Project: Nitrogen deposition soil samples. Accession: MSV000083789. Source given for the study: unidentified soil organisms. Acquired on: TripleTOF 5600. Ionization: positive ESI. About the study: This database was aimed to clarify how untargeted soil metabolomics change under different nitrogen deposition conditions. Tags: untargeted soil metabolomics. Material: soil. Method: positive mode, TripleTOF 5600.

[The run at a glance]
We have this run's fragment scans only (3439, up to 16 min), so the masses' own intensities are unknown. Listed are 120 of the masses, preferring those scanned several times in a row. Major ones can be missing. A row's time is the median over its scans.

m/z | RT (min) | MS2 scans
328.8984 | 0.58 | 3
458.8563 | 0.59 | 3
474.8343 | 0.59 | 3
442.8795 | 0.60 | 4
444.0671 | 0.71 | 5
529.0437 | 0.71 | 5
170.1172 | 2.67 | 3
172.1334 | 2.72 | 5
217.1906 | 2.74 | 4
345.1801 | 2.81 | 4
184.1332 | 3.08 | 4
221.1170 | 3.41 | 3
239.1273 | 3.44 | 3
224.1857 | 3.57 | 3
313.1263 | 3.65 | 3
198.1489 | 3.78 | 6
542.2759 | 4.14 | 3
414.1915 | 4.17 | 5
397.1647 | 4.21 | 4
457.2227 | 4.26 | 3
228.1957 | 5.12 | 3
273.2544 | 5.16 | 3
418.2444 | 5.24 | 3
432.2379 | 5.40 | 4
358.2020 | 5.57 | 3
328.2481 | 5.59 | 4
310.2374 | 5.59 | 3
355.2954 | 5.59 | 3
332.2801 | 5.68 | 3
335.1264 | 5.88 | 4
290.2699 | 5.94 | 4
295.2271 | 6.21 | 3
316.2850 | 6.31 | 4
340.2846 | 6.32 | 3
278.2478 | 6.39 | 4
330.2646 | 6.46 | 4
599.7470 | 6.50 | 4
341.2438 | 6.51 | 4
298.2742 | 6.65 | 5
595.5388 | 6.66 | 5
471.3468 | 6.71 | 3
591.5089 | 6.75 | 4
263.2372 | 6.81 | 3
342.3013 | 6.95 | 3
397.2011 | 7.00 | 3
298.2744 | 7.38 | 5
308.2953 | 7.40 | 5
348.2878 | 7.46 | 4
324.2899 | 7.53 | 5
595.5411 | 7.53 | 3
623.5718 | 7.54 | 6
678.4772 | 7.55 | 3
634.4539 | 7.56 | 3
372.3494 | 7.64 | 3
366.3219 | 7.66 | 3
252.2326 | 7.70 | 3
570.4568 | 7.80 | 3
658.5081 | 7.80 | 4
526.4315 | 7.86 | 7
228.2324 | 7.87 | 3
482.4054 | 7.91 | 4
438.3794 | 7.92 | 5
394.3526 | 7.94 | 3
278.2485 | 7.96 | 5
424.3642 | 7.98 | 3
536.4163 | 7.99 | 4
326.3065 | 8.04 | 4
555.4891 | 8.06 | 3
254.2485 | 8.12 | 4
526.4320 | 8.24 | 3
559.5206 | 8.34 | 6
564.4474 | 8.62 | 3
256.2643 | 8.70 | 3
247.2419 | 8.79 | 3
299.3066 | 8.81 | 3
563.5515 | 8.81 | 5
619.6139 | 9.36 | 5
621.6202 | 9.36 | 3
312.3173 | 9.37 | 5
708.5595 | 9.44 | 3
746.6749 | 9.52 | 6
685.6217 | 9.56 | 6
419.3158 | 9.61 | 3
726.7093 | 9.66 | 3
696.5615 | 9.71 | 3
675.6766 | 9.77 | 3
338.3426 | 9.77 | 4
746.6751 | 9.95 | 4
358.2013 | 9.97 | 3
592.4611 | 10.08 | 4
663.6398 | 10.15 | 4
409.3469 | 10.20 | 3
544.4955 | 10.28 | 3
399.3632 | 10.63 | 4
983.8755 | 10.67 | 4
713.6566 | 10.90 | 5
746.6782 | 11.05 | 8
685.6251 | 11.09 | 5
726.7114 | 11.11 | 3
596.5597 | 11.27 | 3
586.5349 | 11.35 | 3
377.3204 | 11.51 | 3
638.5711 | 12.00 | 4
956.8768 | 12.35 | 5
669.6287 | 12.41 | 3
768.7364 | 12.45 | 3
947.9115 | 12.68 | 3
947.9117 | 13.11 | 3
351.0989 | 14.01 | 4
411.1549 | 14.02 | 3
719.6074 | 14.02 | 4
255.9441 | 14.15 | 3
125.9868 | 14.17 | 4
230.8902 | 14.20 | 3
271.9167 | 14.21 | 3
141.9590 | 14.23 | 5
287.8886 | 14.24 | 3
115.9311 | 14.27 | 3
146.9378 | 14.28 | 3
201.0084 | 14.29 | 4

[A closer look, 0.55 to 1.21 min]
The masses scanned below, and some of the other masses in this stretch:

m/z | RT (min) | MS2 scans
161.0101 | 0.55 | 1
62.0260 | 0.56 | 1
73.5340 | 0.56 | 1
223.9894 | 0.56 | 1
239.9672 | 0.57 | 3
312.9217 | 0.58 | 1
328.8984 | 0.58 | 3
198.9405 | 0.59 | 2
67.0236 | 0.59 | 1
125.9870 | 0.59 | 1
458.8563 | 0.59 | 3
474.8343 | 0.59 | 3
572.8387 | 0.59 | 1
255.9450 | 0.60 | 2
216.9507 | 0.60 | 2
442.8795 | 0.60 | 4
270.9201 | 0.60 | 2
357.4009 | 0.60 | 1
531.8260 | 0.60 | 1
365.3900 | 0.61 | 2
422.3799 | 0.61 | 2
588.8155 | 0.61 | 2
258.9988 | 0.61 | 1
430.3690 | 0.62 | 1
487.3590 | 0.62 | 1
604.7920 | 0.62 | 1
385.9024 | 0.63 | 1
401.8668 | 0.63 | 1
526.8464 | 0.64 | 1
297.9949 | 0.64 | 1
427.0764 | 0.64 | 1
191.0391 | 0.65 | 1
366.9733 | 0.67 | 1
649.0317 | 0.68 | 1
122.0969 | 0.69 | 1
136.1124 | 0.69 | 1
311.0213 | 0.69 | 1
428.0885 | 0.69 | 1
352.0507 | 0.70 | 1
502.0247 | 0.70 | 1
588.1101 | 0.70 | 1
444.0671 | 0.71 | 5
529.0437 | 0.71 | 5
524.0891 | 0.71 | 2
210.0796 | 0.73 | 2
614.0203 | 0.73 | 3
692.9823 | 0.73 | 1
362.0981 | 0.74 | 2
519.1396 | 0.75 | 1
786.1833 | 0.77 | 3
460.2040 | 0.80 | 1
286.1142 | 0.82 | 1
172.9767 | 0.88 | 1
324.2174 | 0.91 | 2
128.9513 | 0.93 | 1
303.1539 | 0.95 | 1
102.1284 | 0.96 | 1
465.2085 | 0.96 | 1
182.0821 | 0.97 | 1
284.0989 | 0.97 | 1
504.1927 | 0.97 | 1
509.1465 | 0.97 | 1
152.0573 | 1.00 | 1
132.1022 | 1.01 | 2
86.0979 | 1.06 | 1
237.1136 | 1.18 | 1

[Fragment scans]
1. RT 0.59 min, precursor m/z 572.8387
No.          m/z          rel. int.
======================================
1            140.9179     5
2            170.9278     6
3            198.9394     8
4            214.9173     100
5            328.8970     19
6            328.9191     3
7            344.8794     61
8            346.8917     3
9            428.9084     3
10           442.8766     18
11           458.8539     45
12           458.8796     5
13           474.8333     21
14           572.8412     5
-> Likely inorganic or metal-containing ion.

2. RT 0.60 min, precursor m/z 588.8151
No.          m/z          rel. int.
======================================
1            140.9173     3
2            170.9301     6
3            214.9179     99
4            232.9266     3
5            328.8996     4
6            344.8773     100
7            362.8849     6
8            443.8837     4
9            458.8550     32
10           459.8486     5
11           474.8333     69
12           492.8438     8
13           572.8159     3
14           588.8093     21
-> Likely inorganic or metal-containing ion.

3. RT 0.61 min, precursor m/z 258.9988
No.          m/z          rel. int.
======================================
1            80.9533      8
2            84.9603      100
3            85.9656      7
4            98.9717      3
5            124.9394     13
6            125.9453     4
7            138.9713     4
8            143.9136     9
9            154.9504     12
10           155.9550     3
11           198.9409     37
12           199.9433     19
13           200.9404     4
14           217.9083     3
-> Likely inorganic or metal-containing ion.

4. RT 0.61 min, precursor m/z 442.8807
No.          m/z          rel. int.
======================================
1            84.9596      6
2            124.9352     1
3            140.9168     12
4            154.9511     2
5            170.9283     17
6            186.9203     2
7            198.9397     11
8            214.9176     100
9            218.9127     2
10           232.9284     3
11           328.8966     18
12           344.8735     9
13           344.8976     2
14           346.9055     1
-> Likely inorganic or metal-containing ion.

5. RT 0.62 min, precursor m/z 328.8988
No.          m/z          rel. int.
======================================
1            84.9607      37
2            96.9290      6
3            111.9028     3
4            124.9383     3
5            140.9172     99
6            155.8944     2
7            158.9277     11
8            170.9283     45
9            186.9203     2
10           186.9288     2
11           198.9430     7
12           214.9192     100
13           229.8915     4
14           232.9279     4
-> Likely inorganic or metal-containing ion.

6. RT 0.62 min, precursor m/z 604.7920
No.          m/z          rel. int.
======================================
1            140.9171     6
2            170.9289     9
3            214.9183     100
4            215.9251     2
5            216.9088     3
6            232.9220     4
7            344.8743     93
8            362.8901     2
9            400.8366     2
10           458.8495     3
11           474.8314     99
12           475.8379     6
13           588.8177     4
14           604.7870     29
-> Likely inorganic or metal-containing ion.

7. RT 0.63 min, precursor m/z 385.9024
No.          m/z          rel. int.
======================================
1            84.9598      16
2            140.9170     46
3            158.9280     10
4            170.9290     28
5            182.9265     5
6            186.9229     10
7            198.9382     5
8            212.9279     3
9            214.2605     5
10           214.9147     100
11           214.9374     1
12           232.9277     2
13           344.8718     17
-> Likely inorganic or metal-containing ion.

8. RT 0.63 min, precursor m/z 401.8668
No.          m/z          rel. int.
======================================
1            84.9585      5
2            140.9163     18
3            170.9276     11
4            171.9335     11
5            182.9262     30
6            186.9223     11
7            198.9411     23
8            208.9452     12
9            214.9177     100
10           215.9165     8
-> Likely inorganic or metal-containing ion.

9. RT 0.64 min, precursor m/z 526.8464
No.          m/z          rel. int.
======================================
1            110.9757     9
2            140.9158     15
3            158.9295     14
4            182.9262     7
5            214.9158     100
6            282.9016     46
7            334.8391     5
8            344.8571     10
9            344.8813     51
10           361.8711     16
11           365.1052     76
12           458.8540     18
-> Likely inorganic or metal-containing ion.

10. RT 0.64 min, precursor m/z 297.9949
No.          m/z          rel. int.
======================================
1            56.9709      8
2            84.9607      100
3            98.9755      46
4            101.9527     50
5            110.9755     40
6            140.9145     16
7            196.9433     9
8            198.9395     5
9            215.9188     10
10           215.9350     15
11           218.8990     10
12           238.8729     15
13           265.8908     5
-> Likely inorganic or metal-containing ion. A better scan would help confirm this.

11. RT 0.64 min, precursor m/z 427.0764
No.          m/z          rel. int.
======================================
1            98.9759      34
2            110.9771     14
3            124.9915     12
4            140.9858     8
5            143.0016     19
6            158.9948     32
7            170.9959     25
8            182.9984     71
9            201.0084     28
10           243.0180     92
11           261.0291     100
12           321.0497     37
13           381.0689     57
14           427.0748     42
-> Tentative formulas, best first: C16H19N4O6S2+ 0.13. Mass differences fit CH2O2 to 381.0689.

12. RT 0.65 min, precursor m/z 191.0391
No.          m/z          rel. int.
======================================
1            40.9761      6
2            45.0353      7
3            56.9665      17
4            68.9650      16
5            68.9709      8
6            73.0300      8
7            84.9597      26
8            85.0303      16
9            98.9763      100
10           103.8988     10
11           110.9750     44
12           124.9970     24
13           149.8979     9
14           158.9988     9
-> Likely inorganic or metal-containing ion.

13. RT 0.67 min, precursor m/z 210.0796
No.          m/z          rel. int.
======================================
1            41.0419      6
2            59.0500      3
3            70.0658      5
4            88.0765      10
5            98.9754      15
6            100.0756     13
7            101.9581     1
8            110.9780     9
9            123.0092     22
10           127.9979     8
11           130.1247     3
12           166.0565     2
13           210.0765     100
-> Low-mass fragments fit 88.0765 C4H10NO+, 70.0658 C4H8N+, 59.0500 C3H7O+. Often a marker: 70.0658 (proline immonium); isomers are possible.

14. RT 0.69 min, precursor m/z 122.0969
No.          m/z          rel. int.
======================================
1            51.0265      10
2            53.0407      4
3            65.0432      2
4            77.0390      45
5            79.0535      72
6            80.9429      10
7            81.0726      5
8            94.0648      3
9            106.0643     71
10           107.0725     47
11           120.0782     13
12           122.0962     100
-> Ion C8H12N+, likely [M+H]+ of C8H11N; structure open. Class: Pyridines and derivatives.
Ranked candidates for C8H11N [M+H]+:
0.28 2,4,6-Trimethylpyridine, Cc1cc(C)nc(C)c1
0.06 2,3,6-trimethylpyridine, Cc1ccc(C)c(C)n1
0.04 2,3,5-Trimethylpyridine, Cc1cnc(C)c(C)c1
0.62 other
Fragment ions:
122.0962 C8H12N+ precursor
106.0643 C7H8N+ (CH4 lost)
79.0535 C6H7+ (C2H5N lost)
77.0390 C6H5+ (C2H7N lost)

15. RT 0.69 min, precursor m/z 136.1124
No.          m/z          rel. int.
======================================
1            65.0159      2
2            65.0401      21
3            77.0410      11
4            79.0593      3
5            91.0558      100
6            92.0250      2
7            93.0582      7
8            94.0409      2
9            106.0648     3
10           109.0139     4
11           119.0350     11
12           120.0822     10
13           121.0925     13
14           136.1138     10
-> Ion formula C9H14N+; adduct and structure open. Class: Benzene and substituted derivatives.
Fragment ions:
136.1138 C9H14N+ precursor
120.0822 C8H10N+ (CH4 lost)
91.0558 C7H7+ (C2H7N lost)
65.0401 C5H5+ (C4H9N lost)

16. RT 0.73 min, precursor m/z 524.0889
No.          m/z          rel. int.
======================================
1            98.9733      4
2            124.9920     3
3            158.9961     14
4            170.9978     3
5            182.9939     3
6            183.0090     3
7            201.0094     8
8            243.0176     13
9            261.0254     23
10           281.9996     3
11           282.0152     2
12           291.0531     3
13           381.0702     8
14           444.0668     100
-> Tentative formulas, best first: C22H22NO12S+ 0.23.

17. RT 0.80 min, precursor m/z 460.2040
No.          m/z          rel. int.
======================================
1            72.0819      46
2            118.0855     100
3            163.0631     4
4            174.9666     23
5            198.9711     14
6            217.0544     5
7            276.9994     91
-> Low-mass fragments fit 118.0855 C5H12NO2+, 72.0819 C4H10N+.

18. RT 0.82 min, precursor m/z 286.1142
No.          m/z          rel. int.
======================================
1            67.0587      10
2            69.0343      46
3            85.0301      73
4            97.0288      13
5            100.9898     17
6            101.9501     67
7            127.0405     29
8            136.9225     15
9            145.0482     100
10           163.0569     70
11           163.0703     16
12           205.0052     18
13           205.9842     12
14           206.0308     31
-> Ion formula C9H20NO9+; adduct and structure open. A better scan would help confirm this.

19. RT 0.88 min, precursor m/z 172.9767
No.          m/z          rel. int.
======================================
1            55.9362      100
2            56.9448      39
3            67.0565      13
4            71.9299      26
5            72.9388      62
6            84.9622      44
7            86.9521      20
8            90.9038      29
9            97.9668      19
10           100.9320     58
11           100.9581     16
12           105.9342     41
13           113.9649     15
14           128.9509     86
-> Likely inorganic or metal-containing ion.

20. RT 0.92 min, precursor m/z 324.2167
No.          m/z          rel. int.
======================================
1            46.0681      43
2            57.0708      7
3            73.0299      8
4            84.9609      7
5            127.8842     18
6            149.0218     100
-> Tentative composition C18H30NO4+. A better scan would help confirm this.

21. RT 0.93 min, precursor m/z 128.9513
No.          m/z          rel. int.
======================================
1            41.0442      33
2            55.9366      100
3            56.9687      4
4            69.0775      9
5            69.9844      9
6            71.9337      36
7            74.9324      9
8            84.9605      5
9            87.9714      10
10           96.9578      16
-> Likely inorganic or metal-containing ion. A better scan would help confirm this.

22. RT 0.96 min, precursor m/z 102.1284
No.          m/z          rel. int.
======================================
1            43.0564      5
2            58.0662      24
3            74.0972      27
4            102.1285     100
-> Ion C6H16N+, likely [M+H]+ of C6H15N; structure open. Class: Organonitrogen compounds.
Ranked candidates for C6H15N [M+H]+:
0.41 Triethylamine, CCN(CC)CC
0.26 hexylamine, CCCCCCN
0.06 methanidyl(pentan-2-yl)azanium, [CH2-][NH2+]C(C)CCC
0.27 other
Fragment ions:
102.1285 C6H16N+ precursor
74.0972 C4H12N+ (C2H4 lost)
58.0662 C3H8N+ (C3H8 lost)

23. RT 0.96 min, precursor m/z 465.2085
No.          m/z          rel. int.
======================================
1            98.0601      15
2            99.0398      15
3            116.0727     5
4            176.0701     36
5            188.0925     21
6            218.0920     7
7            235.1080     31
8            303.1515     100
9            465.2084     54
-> Ion formula C19H33N2O11+; adduct and structure open.

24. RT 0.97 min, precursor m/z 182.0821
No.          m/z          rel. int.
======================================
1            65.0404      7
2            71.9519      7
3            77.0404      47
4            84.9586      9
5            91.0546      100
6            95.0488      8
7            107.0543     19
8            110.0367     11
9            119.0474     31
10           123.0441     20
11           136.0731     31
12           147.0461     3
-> [M+H]+, C9H11NO3, NC(Cc1ccc(O)cc1)C(=O)O, Tyrosine [level 2]. Class: Organic acids and derivatives / Carboxylic acids and derivatives.
Fragment ions:
123.0441 C7H7O2+ (C2H5NO lost)
95.0488 C6H7O+ (C3H5NO2 lost)
91.0546 C7H7+ benzyl/tropylium

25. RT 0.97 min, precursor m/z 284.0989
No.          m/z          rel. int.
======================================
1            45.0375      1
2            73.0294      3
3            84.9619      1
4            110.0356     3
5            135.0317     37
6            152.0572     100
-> Ion C10H14N5O5+, likely [M+H]+ of C10H13N5O5; structure open. Class: Purine nucleosides.
Ranked candidates for C10H13N5O5 [M+H]+:
0.43 Guanosine, Nc1nc2c(ncn2C2OC(CO)C(O)C2O)c(=O)[nH]1
0.57 other
Fragment ions:
152.0572 C5H6N5O+

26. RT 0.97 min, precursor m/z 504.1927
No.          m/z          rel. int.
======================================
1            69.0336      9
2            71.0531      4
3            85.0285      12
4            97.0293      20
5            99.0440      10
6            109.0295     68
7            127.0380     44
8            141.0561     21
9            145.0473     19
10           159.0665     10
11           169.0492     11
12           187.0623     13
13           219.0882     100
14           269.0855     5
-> Ion C18H34NO15+, likely [M+NH4]+ of C18H30O15; structure open.
Fragment ions:
269.0855 C9H17O9+
219.0882 C9H15O6+
187.0623 C8H11O5+
169.0492 C8H9O4+
159.0665 C7H11O4+
141.0561 C7H9O3+
127.0380 C6H7O3+
109.0295 C6H5O2+
99.0440 C5H7O2+
97.0293 C5H5O2+
85.0285 C4H5O2+
69.0336 C4H5O+

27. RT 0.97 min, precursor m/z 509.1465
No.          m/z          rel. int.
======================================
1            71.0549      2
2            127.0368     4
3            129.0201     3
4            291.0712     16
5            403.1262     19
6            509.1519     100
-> Elutes with scan 26, and the two masses fit one molecule, C18H30O15, as [M+NH4]+ there and [M+Na]+ here. That would make the ion C18H30NaO15+.
Fragment ions:
509.1519 C18H30NaO15+ precursor
403.1262 C17H23O11+
129.0201 C5H5O4+
127.0368 C4H8NaO3+

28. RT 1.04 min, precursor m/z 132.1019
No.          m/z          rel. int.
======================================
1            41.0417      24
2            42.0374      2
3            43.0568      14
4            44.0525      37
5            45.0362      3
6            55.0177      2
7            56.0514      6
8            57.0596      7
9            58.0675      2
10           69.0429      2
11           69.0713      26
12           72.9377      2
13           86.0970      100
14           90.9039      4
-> C6H13NO2, [M+H]+: Isoleucine or an isomer (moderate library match). CCC(C)C(N)C(=O)O The isomer Norleucine (CCCCC(N)C(=O)O) fits about as well. (Organic acids and derivatives / Carboxylic acids and derivatives).
Fragment ions:
86.0970 C5H12N+ (CH2O2 lost)
69.0713 C5H9+ (CH5NO2 lost)

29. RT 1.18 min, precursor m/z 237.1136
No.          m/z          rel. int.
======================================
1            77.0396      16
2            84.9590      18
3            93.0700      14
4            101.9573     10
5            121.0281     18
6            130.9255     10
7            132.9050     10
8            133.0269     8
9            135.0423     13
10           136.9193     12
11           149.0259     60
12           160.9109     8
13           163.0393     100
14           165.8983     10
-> Ion C13H17O4+, likely [M+H]+ of C13H16O4; structure open.
Ranked candidates for C13H16O4 [M+H]+:
0.11 Butyl methyl phthalate, CCCCOC(=O)c1ccccc1C(=O)OC
0.03 Monopentyl Phthalate, CCCCCOC(=O)c1ccccc1C(=O)O
0.86 other
Fragment ions:
163.0393 C9H7O3+ (C4H10O lost)
121.0281 C7H5O2+
93.0700 C7H9+
77.0396 C6H5+

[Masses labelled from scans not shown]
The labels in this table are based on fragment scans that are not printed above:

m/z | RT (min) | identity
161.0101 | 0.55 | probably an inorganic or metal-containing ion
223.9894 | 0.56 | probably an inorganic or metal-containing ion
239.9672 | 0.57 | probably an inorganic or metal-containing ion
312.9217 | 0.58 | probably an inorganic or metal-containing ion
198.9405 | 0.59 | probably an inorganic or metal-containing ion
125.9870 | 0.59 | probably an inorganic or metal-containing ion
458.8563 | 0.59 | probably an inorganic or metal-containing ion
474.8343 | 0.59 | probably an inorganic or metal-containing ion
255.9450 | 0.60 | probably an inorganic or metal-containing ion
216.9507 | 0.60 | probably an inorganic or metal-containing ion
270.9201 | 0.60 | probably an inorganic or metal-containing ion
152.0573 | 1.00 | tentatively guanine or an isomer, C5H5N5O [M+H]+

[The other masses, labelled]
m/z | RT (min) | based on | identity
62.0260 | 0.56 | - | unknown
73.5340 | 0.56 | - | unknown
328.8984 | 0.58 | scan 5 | probably an inorganic or metal-containing ion
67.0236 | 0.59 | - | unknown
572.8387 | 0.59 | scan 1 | probably an inorganic or metal-containing ion
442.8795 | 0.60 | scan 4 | probably an inorganic or metal-containing ion
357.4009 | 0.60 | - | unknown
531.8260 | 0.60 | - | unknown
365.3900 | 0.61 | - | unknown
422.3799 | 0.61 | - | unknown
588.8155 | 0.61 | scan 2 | probably an inorganic or metal-containing ion
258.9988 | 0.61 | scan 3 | probably an inorganic or metal-containing ion
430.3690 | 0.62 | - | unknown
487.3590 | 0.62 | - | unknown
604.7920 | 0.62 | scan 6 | probably an inorganic or metal-containing ion
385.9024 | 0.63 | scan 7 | probably an inorganic or metal-containing ion
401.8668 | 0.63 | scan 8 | probably an inorganic or metal-containing ion
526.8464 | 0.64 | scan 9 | probably an inorganic or metal-containing ion
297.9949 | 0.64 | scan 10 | probably an inorganic or metal-containing ion
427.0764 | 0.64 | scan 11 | unknown
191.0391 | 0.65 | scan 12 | probably an inorganic or metal-containing ion
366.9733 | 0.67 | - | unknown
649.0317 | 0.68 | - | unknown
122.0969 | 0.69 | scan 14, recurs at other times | probably C8H11N [M+H]+ (perhaps background, or a peak's tail)
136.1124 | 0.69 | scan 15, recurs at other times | C9H14N+ (perhaps background, or a peak's tail)
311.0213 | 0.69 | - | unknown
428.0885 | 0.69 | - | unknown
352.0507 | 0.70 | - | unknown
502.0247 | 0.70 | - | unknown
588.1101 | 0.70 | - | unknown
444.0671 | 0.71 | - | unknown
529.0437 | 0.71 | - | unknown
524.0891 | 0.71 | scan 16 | unknown
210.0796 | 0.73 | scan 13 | unknown
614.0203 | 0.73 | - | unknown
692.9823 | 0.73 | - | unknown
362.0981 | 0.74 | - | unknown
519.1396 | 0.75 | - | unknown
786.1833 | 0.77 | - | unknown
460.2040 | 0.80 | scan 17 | unknown
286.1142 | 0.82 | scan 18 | probably C9H20NO9+
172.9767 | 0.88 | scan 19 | probably an inorganic or metal-containing ion
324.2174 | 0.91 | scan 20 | tentatively C18H30NO4+
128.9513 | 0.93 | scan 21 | probably an inorganic or metal-containing ion
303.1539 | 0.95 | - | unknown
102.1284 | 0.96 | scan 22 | probably C6H15N [M+H]+
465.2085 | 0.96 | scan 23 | probably C19H33N2O11+
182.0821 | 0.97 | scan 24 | putatively Tyrosine, C9H11NO3 [M+H]+
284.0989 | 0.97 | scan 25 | probably C10H13N5O5 [M+H]+
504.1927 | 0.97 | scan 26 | probably C18H30O15 [M+NH4]+
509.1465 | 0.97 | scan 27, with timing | probably [M+Na]+ of the molecule that gives 504.1927 (C18H30O15)
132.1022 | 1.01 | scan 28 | tentatively Isoleucine or an isomer, C6H13NO2 [M+H]+
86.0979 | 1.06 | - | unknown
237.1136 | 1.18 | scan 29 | probably C13H16O4 [M+H]+

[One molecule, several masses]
- At 0.97 min, 2 masses probably come from one molecule, C18H30O15: 504.1927 [M+NH4]+ and 509.1465 [M+Na]+.